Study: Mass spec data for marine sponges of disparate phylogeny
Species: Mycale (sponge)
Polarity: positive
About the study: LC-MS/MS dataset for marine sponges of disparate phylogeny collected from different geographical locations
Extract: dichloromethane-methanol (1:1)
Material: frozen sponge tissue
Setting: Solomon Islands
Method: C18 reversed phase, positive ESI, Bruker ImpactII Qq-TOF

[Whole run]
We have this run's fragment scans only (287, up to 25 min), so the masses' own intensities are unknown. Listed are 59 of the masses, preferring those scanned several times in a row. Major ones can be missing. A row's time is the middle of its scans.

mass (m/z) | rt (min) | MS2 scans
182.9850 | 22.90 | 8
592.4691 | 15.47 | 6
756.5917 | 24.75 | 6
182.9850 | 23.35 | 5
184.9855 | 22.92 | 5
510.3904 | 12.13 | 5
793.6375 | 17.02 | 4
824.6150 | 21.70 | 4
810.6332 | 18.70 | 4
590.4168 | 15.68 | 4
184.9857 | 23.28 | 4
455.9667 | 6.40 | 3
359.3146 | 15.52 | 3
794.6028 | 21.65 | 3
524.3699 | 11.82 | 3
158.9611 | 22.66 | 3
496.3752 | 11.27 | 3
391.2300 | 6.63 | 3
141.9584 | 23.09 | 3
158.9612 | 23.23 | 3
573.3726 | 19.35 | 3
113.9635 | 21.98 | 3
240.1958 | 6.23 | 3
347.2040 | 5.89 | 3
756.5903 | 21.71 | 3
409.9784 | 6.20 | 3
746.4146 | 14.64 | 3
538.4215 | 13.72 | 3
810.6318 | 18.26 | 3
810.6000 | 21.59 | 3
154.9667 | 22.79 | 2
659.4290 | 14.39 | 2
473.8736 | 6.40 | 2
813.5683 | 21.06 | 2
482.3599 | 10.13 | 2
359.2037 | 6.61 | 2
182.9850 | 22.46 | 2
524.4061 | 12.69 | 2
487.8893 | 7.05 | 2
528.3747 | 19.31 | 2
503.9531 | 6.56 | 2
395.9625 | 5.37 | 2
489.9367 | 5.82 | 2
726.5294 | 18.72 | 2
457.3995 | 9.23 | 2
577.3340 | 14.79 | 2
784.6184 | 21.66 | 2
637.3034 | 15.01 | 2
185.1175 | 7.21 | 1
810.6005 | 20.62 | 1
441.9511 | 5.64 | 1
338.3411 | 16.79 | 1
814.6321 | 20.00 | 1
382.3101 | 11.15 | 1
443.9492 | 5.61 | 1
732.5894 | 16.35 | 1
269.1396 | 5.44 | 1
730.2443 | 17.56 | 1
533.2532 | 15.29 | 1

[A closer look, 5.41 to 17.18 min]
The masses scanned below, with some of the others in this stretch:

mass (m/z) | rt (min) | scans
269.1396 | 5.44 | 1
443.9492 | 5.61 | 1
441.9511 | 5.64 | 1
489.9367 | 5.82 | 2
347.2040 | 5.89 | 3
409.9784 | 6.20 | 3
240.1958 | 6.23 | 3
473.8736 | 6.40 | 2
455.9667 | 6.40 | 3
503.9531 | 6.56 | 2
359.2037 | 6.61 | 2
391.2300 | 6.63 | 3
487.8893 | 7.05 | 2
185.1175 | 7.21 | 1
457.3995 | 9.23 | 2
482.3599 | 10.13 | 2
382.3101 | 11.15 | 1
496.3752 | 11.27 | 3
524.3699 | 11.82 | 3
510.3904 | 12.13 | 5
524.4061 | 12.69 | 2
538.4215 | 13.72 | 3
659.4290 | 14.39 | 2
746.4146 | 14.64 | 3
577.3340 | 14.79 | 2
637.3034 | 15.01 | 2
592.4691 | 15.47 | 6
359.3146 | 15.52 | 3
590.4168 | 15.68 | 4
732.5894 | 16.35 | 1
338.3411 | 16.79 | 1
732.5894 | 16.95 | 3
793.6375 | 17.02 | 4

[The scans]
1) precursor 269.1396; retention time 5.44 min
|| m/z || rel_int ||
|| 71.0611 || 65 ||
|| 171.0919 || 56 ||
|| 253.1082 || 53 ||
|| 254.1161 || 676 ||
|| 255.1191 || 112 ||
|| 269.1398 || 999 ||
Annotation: Peaks explained: 253.1082 C14H13N4O+, 171.0919 C11H11N2+, 71.0611 C3H7N2+. [M+H]+ of C15H16N4O; best candidate, uncertain: CN=C1N(C)C(=O)C(=Cc2c[nH]c3ccccc23)N1C. Estimated probability 0.67.

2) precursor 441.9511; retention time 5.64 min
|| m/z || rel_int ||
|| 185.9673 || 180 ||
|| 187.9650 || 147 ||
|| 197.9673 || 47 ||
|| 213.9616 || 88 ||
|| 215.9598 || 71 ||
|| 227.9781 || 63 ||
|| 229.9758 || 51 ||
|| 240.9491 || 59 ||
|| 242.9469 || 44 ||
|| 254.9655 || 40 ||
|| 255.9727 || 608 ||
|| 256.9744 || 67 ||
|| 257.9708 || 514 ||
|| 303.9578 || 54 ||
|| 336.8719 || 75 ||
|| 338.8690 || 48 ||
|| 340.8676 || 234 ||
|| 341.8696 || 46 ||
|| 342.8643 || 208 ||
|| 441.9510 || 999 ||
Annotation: Reads as inorganic or metal-containing ion. Estimated probability 0.80.

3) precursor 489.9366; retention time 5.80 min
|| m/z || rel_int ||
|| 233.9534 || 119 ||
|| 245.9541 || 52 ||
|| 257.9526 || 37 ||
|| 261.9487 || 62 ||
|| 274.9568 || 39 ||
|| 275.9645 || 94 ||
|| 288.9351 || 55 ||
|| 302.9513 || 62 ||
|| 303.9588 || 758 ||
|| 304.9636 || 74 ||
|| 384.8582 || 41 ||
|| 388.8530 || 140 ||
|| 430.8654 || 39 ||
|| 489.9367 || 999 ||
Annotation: Reads as inorganic or metal-containing ion. Estimated probability 0.80.

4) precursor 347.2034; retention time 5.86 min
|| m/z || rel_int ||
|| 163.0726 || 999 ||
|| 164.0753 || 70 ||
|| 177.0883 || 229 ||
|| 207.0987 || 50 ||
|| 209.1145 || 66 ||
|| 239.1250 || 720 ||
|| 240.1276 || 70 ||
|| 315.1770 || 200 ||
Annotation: Precursor loses CH4O to 315.1770. Fragment formulas: 315.1770 C12H23N6O4+, 209.1145 C7H17N2O5+, 177.0883 C7H9N6+, 163.0726 C6H7N6+. [M+H]+ of C13H26N6O5; best candidate, uncertain: COCNc1nc(N(COC)COC)nc(N(COC)COC)n1. Estimated probability 0.69. Class: Triazines.
Ranked candidates for C13H26N6O5 [M+H]+:
- COCNc1nc(N(COC)COC)nc(N(COC)COC)n1, p=69%
- none of these, p=31%

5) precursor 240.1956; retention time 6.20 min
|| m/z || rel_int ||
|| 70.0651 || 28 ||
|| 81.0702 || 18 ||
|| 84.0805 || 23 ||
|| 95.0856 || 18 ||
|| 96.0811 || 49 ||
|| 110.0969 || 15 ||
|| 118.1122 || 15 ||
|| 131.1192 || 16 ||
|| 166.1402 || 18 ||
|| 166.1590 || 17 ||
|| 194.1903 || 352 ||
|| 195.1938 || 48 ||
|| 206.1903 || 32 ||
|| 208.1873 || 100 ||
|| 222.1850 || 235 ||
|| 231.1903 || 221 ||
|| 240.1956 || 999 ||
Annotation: Precursor loses H2O to 222.1850, CH2O2 to 194.1903. Ion formula probably C14H26NO2+. Estimated probability 0.70.

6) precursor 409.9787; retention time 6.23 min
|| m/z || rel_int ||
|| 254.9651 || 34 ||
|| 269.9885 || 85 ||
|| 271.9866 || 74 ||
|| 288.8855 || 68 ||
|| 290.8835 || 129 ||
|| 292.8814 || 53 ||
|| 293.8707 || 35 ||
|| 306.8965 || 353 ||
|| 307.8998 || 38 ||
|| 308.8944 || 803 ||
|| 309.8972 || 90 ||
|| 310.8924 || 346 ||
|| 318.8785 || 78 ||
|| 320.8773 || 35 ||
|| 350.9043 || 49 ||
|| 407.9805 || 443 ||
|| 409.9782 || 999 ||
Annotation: Reads as inorganic or metal-containing ion. Estimated probability 0.80.

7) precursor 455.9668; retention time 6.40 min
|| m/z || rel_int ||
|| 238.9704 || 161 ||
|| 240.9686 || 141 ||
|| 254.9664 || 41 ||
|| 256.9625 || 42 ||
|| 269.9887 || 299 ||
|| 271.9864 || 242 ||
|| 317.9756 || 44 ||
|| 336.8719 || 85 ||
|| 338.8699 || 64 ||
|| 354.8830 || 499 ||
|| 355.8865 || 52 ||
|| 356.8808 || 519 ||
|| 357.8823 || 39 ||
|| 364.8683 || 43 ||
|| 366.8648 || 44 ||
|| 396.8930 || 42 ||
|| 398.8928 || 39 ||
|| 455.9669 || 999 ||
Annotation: Reads as inorganic or metal-containing ion. Estimated probability 0.80.

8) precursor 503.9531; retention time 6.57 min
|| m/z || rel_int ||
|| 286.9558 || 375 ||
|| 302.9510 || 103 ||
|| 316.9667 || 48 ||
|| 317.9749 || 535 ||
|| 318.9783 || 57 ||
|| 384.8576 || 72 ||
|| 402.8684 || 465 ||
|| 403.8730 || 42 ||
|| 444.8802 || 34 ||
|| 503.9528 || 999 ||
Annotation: Reads as inorganic or metal-containing ion. Estimated probability 0.80.

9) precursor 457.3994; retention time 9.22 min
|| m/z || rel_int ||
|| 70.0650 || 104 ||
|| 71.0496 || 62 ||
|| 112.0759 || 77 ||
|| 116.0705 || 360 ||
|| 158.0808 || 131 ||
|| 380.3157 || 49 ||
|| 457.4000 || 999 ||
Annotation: Small ions: 116.0705 C5H10NO2+, 70.0650 C4H8N+. Ranked ion formulas (unconfirmed): C26H53N2O4+, score 0.61. Top candidate: [M+H]+ of C26H52N2O4. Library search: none.

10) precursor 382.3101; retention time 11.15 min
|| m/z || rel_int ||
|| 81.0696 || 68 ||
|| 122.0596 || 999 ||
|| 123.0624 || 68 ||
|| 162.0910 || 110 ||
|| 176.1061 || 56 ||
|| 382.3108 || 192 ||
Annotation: Ion formula probably C26H40NO+. Estimated probability 0.90.
Ranked candidates for C26H39NO [M+H]+:
- 4-anilino-2-tetradecylphenol, CCCCCCCCCCCCCCc1cc(Nc2ccccc2)ccc1O, p=12%
- 4-[[(5Z,8Z,11Z,14Z)-icosa-5,8,11,14-tetraenyl]amino]phenol, CCCCCC=CCC=CCC=CCC=CCCCCNc1ccc(O)cc1, p=5%
- CC12CCC3C(CCC4CCCCC43C)C1CC(CNc1ccc(O)cc1)C2, p=4%
- none of these, p=79%

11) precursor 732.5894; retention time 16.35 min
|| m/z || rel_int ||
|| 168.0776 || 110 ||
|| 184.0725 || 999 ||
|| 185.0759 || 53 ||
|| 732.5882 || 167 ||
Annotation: Probably PC O-33:1, C41H82NO7P, as [M+H]+. Estimated probability 0.86.

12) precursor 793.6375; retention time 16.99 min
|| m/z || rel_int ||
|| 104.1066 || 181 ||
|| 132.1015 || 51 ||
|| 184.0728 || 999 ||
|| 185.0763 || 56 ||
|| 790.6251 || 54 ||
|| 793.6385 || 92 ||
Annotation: Likely formula C43H86NO8P ([M+NH4]+, ion C43H90N2O8P+). Estimated probability 0.89.

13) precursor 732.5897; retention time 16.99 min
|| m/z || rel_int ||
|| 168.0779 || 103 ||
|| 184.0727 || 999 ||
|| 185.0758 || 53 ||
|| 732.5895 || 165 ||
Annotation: Probably PC O-33:1, C41H82NO7P, as [M+H]+. Estimated probability 0.86.

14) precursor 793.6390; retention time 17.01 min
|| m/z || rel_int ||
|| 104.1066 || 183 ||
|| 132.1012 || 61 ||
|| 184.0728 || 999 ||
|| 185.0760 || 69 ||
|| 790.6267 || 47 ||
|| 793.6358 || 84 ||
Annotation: Likely formula C43H86NO8P ([M+NH4]+, ion C43H90N2O8P+). Estimated probability 0.89.

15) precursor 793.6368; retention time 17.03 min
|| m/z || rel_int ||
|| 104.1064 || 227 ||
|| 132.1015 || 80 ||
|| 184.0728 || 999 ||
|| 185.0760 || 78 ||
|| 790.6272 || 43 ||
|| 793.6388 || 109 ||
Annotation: Likely formula C43H86NO8P ([M+NH4]+, ion C43H90N2O8P+). Estimated probability 0.89.

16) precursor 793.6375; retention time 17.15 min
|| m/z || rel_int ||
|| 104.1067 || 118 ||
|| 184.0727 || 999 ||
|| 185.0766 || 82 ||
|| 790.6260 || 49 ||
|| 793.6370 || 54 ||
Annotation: Likely formula C43H86NO8P ([M+NH4]+, ion C43H90N2O8P+). Estimated probability 0.89.

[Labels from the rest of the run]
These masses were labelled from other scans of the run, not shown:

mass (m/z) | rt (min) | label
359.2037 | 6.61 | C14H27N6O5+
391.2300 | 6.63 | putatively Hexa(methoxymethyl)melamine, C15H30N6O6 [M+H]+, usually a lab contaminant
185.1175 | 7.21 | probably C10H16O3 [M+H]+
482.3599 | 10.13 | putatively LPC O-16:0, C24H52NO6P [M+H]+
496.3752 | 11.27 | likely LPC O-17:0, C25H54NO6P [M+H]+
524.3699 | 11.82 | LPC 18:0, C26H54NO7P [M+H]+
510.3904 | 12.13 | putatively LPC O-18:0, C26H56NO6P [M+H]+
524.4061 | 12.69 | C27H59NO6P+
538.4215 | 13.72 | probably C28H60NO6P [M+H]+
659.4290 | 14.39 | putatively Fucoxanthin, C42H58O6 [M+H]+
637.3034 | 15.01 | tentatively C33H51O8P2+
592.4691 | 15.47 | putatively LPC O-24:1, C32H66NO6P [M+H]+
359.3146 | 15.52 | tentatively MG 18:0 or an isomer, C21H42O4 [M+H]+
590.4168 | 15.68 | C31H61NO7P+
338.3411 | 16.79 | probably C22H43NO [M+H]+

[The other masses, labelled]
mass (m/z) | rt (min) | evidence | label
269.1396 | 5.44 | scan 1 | tentatively CN=C1N(C)C(=O)C(=Cc2c[nH]c3ccccc23)N1C, C15H16N4O [M+H]+
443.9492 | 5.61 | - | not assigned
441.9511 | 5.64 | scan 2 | probably an inorganic or metal-containing ion
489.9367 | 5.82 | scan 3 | probably an inorganic or metal-containing ion
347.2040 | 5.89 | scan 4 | tentatively COCNc1nc(N(COC)COC)nc(N(COC)COC)n1, C13H26N6O5 [M+H]+, usually a lab contaminant
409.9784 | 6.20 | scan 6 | probably an inorganic or metal-containing ion
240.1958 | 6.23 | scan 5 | tentatively C14H26NO2+
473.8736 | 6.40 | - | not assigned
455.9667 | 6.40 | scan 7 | probably an inorganic or metal-containing ion
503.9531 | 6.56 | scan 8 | probably an inorganic or metal-containing ion
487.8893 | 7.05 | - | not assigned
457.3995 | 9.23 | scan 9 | not assigned
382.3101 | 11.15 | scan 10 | tentatively C26H40NO+
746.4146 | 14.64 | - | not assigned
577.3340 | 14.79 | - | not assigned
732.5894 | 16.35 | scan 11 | likely PC O-33:1, C41H82NO7P [M+H]+
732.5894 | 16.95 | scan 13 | likely PC O-33:1, C41H82NO7P [M+H]+
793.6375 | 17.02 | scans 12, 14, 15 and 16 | probably C43H86NO8P [M+NH4]+